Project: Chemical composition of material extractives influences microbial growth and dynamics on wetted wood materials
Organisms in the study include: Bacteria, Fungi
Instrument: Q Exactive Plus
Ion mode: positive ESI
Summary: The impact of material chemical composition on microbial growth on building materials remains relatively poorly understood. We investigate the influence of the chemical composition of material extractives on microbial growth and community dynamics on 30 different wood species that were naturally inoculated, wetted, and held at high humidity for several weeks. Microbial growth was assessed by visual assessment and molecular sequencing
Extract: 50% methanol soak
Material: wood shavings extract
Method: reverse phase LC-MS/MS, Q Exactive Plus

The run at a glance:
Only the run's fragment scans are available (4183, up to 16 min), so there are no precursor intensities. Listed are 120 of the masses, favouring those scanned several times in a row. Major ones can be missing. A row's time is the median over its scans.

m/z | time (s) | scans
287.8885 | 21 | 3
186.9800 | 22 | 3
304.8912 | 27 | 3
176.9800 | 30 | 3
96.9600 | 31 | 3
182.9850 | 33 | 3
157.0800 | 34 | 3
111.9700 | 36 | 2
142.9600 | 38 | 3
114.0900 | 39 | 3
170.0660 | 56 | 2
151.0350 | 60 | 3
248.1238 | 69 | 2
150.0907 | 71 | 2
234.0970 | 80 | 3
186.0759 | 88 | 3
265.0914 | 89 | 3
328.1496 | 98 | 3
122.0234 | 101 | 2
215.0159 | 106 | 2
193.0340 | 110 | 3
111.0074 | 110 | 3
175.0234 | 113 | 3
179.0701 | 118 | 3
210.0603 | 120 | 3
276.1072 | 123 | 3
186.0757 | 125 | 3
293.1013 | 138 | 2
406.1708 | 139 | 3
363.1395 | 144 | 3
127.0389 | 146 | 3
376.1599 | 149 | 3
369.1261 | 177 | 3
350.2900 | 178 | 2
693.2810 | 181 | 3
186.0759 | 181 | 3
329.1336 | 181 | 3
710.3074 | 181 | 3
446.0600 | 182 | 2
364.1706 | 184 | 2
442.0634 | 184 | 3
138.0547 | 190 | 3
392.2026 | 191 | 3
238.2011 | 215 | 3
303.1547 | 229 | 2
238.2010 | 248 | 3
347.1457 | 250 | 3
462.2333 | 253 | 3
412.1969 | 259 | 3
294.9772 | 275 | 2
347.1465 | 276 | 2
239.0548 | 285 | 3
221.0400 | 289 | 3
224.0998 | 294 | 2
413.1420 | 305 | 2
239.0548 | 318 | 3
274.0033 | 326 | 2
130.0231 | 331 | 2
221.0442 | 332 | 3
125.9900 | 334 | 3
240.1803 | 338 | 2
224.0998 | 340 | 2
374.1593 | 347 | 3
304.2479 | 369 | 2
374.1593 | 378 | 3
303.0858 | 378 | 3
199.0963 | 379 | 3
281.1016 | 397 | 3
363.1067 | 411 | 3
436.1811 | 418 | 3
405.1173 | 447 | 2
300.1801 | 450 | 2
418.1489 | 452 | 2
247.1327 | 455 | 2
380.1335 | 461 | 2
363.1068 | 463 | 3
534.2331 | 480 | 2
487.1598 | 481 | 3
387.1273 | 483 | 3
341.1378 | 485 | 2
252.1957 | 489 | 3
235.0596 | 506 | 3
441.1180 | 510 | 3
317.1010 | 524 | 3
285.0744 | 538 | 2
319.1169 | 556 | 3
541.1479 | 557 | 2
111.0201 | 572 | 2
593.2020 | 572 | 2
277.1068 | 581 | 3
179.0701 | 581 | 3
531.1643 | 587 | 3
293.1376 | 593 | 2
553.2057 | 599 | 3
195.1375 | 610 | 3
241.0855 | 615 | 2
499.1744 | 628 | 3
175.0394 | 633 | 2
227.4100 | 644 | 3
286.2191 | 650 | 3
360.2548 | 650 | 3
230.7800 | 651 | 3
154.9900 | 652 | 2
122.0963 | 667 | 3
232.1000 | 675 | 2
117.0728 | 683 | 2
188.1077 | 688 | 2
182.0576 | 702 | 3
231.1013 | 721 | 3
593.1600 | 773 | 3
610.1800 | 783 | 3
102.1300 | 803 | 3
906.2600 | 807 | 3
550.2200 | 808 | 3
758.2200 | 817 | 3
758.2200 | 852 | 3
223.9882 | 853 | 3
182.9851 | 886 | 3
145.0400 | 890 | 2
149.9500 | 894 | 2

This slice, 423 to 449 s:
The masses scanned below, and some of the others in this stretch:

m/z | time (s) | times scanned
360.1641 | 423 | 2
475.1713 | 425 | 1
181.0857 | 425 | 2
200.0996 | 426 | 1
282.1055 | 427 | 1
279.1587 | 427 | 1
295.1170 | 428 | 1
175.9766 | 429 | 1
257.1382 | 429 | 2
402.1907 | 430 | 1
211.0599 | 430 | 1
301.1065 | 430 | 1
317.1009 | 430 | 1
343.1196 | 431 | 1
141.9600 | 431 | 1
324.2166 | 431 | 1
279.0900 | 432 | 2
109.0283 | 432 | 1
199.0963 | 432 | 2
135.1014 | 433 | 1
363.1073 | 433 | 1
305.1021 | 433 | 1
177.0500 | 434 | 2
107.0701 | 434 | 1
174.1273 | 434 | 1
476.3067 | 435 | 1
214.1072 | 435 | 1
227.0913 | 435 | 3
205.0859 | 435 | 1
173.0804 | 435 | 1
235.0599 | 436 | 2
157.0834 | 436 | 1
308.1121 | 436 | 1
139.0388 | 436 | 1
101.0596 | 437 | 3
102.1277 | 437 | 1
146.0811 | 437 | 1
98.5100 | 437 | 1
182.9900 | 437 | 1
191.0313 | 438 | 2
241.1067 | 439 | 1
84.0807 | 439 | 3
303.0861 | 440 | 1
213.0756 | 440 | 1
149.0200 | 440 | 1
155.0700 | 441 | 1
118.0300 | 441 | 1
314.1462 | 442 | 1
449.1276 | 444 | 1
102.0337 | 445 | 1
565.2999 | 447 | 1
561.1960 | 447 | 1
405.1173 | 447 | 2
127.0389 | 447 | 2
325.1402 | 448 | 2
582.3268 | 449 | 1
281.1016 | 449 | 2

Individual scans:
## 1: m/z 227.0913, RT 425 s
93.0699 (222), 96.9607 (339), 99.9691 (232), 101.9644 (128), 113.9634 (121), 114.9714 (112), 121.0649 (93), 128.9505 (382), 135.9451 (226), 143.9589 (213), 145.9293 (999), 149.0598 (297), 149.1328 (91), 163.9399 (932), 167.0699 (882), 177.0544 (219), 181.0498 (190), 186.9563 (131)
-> Mass differences fit C2H6O to 181.0498, C2H4O2 to 167.0699. C11H15O5+; most likely C11H14O5 as [M+H]+. No structure assigned. Some main peaks are unassigned, so the spectrum may be mixed.

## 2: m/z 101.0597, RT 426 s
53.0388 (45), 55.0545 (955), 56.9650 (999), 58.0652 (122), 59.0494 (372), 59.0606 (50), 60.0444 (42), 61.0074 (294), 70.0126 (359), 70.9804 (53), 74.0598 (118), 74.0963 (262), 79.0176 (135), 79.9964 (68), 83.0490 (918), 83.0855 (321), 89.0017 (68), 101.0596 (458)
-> Mass differences fit H2O to 83.0490, C2H2O to 59.0494, CH2O2 to 55.0545. C5H9O2+; most likely C5H8O2 as [M+H]+. No structure assigned.

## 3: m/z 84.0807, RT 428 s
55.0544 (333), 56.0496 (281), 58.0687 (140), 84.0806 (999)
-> Mass differences fit C2H4 to 56.0496. C5H10N+; most likely C5H9N as [M+H]+. No structure assigned. Estimated probability 0.87.
Chance of each structure for C5H9N [M+H]+:
- 2-methyl-1-azabicyclo[1.1.1]pentane, CC1C2CN1C2: 0.37
- 1,2,3,6-Tetrahydropyridine, C1=CCNCC1: 0.15
- 2-propan-2-ylideneaziridine, CC(C)=C1CN1: 0.09
- 1-Piperideine, C1=NCCCC1: 0.09
- something else: 0.30

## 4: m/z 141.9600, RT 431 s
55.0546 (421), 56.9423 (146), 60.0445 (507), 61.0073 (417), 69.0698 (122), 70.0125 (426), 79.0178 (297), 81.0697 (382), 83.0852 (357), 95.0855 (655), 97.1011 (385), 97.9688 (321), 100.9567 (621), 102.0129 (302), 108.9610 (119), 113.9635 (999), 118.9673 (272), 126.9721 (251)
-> Reads as iron adduct ion (FeC3H4NO2+). This scan alone may not settle the call. Estimated probability 0.62.

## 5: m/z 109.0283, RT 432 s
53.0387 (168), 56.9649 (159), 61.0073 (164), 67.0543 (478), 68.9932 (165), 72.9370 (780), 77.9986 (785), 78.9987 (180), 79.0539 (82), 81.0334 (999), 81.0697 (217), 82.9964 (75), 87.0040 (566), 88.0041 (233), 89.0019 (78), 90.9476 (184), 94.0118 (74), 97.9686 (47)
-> Mass differences fit CO to 81.0334. Ion formula C6H5O2+; adduct and structure open. Some main peaks are unassigned, so the spectrum may be mixed.

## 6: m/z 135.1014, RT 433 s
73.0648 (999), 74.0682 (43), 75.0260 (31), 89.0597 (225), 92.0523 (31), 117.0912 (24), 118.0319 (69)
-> Mass differences fit C2H6O to 89.0597. Likely 2-(2-Ethoxyethoxy)ethanol, CCOCCOCCO (C6H14O3, [M+H]+). Estimated probability 0.80. Class: Organooxygen compounds.
Chance of each structure for C6H14O3 [M+H]+:
- 2-(2-Ethoxyethoxy)ethanol, CCOCCOCCO: 0.80
- something else: 0.20

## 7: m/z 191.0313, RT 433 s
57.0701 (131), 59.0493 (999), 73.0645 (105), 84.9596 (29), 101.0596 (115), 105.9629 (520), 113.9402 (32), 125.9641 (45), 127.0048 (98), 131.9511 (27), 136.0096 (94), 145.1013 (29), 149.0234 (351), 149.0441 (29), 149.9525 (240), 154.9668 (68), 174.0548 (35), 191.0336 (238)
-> Ion formula probably C8H8NaO4+. This ion alone may not settle the call.

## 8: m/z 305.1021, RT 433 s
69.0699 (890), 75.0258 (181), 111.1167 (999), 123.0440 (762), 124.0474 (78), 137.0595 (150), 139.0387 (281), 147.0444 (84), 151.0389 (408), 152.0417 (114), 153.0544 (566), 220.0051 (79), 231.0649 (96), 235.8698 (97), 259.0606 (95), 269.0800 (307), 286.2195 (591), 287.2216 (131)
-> Mass differences fit 2 H2O to 269.0800. Ion formula C16H17O6+; adduct and structure open. Estimated probability 1.00.

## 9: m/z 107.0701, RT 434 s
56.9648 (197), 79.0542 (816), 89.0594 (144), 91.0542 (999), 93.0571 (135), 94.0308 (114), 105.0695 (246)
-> Mass differences fit H2O to 89.0594. Ion formula C4H11O3+; adduct and structure open. Some main peaks are unassigned, so the spectrum may be mixed.

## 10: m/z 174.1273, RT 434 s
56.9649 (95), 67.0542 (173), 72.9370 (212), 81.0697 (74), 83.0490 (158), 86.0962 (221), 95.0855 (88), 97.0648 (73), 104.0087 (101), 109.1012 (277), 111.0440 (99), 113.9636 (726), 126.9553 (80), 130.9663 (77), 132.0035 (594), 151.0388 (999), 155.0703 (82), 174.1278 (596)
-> Ion formula probably C12H16N+. The call may need more than this one scan. Some main peaks are unassigned, so the spectrum may be mixed.

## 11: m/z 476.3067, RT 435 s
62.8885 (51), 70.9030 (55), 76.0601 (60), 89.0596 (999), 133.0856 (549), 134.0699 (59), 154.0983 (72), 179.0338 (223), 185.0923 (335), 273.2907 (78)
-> Likely decaethylene glycol, OCCOCCOCCOCCOCCOCCOCCOCCOCCOCCO (C20H42O11, [M+NH4]+). Estimated probability 0.85. Class: Organooxygen compounds.
Chance of each structure for C20H42O11 [M+NH4]+:
- decaethylene glycol, OCCOCCOCCOCCOCCOCCOCCOCCOCCOCCO: 0.85
- COC(COCCOCCOCCOCCOCCOCCOCCOCCO)OC: 0.04
- something else: 0.11

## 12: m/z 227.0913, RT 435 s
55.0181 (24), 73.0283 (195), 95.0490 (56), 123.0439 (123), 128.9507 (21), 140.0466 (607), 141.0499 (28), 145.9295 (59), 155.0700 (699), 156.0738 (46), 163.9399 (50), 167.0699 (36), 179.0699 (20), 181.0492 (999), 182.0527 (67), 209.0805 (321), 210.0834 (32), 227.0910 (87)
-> Mass differences fit H2O to 209.0805, C2H6O to 181.0492. Likely COc1cc(C(=O)CCO)cc(OC)c1O (C11H14O5, [M+H]+). Estimated probability 0.73.
Chance of each structure for C11H14O5 [M+H]+:
- COc1cc(C(=O)CCO)cc(OC)c1O: 0.73
- something else: 0.27

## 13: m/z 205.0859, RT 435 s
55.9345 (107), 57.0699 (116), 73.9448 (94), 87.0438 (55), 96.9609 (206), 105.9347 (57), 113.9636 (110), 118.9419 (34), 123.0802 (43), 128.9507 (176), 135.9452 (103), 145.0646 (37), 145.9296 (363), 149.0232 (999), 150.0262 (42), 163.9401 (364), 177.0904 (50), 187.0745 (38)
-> Mass differences fit C4H8 to 149.0232. Tentatively Monobutyl phthalate, CCCCOC(=O)c1ccccc1C(=O)O (C12H14O4, [M+H-H2O]+). Some main peaks are unassigned, so the spectrum may be mixed.

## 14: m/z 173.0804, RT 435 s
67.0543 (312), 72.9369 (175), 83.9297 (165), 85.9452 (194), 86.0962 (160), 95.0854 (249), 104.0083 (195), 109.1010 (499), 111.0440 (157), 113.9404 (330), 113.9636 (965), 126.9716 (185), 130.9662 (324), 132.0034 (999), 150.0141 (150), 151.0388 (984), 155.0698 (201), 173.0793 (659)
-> Mass differences fit H2O to 155.0698. Low-mass fragments fit 95.0854 C7H11+, 67.0543 C5H7+. Formula: undetermined. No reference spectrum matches.

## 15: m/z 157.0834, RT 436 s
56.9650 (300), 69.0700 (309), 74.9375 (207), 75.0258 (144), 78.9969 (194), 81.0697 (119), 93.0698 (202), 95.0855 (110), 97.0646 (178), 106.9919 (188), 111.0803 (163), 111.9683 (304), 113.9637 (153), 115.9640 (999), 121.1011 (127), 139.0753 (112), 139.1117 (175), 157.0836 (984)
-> Ion formula probably C6H14NaO3+. This ion alone may not settle the call. Some main peaks are unassigned, so the spectrum may be mixed.

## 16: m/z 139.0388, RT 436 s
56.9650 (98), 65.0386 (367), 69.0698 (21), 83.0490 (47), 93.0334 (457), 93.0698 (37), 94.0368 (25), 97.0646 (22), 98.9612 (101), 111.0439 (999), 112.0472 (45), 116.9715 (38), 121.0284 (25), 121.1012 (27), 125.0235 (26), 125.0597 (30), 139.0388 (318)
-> Mass differences fit CO to 111.0439, CH2O2 to 93.0334, C2H2O3 to 65.0386. [M+H]+ of C7H6O3; a weak lead is 3,4-Dihydroxybenzaldehyde, O=Cc1ccc(O)c(O)c1 or something close to it. Estimated probability 0.60.
Chance of each structure for C7H6O3 [M+H]+:
- 3,4-Dihydroxybenzaldehyde, O=Cc1ccc(O)c(O)c1: 0.30
- 2,3-Dihydroxybenzaldehyde, O=Cc1cccc(O)c1O: 0.06
- 2,5-Dihydroxybenzaldehyde, O=Cc1cc(O)ccc1O: 0.04
- something else: 0.60

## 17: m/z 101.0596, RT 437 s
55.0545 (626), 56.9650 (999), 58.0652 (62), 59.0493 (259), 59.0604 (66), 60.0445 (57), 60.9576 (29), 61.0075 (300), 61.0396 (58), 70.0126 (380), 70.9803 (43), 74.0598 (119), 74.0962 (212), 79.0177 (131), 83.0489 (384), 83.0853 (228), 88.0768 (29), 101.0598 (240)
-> Mass differences fit H2O to 83.0489, C2H2O to 59.0493, CH2O2 to 55.0545. C5H9O2+; most likely C5H8O2 as [M+H]+. No structure assigned.

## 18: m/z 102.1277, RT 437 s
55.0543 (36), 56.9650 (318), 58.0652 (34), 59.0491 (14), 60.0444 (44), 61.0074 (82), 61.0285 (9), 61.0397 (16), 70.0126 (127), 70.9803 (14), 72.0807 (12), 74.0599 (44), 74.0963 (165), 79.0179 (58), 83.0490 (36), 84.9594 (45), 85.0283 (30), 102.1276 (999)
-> Mass differences fit C2H4 to 74.0963. Ion formula C6H16N+; adduct and structure open.

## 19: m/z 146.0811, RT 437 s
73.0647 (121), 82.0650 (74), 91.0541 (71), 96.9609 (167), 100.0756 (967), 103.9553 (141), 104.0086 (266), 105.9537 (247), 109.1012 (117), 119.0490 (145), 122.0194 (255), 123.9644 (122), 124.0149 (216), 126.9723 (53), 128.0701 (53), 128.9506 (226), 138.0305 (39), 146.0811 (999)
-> Mass differences fit CH2O2 to 100.0756. C6H12NO3+; most likely C6H11NO3 as [M+H]+. No structure assigned.

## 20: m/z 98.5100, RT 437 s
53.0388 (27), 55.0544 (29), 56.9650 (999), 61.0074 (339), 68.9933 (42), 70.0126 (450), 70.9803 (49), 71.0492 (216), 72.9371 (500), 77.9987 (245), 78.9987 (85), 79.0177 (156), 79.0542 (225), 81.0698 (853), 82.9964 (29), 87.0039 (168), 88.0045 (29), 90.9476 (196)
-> Formula: undetermined. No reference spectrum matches.

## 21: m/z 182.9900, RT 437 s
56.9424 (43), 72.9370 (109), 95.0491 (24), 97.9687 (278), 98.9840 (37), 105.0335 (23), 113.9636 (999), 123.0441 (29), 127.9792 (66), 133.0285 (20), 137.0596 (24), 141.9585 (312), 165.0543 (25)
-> Likely inorganic or metal-containing ion. Estimated probability 0.80.

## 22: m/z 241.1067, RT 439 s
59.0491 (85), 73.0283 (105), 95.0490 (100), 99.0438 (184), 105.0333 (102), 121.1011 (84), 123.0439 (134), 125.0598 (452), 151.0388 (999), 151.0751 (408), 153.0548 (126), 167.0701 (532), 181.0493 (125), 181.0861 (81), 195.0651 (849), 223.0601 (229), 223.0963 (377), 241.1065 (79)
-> C12H17O5+; most likely C12H16O5 as [M+H]+. No structure assigned. Estimated probability 0.94.

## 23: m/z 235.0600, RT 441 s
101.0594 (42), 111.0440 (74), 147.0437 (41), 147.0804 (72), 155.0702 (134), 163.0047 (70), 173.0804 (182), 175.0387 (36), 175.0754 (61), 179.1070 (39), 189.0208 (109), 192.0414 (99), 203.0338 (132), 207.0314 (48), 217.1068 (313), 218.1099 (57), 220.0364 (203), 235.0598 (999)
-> Mass differences fit CH4O to 203.0338, C2H4O2 to 175.0387. C12H11O5+; most likely C12H10O5 as [M+H]+. No structure assigned.

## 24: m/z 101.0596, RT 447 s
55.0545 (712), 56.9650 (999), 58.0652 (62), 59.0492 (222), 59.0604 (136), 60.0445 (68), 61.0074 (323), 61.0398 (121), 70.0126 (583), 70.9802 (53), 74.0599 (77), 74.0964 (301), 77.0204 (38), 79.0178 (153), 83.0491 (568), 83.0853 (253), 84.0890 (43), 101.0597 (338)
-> Mass differences fit H2O to 83.0491, C2H2O to 59.0492, CH2O2 to 55.0545. C5H9O2+; most likely C5H8O2 as [M+H]+. No structure assigned.

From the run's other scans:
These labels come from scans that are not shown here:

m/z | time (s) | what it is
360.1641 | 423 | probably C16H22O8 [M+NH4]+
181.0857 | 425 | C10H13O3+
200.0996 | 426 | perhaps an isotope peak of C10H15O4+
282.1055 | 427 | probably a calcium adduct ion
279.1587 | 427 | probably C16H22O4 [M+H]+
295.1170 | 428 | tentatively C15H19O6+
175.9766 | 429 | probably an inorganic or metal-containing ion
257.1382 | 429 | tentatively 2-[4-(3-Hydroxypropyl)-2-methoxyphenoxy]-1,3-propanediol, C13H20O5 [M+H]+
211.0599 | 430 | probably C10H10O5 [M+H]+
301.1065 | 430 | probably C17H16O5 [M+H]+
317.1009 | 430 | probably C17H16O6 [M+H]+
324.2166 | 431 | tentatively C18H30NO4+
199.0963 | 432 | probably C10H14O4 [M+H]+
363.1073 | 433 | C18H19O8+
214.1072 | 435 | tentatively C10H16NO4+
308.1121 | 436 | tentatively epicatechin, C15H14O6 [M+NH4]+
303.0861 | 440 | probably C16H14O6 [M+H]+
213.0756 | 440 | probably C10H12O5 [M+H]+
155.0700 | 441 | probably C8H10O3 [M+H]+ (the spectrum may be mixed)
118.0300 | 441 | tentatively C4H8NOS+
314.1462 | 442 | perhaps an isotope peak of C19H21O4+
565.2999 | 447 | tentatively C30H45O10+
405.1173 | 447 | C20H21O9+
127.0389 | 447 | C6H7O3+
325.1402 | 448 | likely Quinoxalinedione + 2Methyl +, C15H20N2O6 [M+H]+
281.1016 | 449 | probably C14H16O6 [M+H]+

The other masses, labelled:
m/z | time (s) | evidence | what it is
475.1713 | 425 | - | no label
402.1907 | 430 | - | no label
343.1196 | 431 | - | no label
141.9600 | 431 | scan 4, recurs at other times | probably an iron adduct ion (perhaps background, or a peak's tail)
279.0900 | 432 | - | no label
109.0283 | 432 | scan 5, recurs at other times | probably C6H5O2+ (the spectrum may be mixed) (perhaps background, or a peak's tail)
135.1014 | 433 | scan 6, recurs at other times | likely 2-(2-Ethoxyethoxy)ethanol, C6H14O3 [M+H]+, usually a lab contaminant (perhaps background, or a peak's tail)
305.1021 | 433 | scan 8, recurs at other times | C16H17O6+ (perhaps background, or a peak's tail)
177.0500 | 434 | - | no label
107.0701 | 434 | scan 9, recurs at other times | probably C4H11O3+ (the spectrum may be mixed) (perhaps background, or a peak's tail)
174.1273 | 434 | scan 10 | tentatively C12H16N+ (the spectrum may be mixed)
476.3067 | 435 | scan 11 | likely decaethylene glycol, C20H42O11 [M+NH4]+, usually a lab contaminant
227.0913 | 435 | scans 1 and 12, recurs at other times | likely COc1cc(C(=O)CCO)cc(OC)c1O, C11H14O5 [M+H]+ (perhaps background, or a peak's tail)
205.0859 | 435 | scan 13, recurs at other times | tentatively Monobutyl phthalate, C12H14O4 [M+H-H2O]+ (the spectrum may be mixed), usually a lab contaminant (perhaps background, or a peak's tail)
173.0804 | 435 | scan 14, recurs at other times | no label (perhaps background, or a peak's tail)
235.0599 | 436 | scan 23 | probably C12H10O5 [M+H]+
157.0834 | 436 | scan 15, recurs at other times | tentatively C6H14NaO3+ (the spectrum may be mixed) (perhaps background, or a peak's tail)
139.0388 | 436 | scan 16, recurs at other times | tentatively 3,4-Dihydroxybenzaldehyde or an isomer, C7H6O3 [M+H]+ (perhaps background, or a peak's tail)
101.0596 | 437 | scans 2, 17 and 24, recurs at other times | probably C5H8O2 [M+H]+ (perhaps background, or a peak's tail)
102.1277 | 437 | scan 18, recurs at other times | probably C6H16N+ (perhaps background, or a peak's tail)
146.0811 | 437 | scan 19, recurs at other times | probably C6H11NO3 [M+H]+ (perhaps background, or a peak's tail)
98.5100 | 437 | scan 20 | no label
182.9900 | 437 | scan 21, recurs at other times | probably an inorganic or metal-containing ion (perhaps background, or a peak's tail)
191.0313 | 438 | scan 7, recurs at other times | tentatively C8H8NaO4+ (perhaps background, or a peak's tail)
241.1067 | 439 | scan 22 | probably C12H16O5 [M+H]+
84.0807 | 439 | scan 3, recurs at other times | probably C5H9N [M+H]+ (perhaps background, or a peak's tail)
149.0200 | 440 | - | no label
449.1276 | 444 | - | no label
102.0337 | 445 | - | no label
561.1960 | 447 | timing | probably [2M+H]+ of the molecule that gives 281.1016 (C14H16O6)
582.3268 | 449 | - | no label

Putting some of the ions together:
- At 449 s, 2 masses probably come from one molecule, C14H16O6: 281.1016 [M+H]+ and 561.1960 [2M+H]+.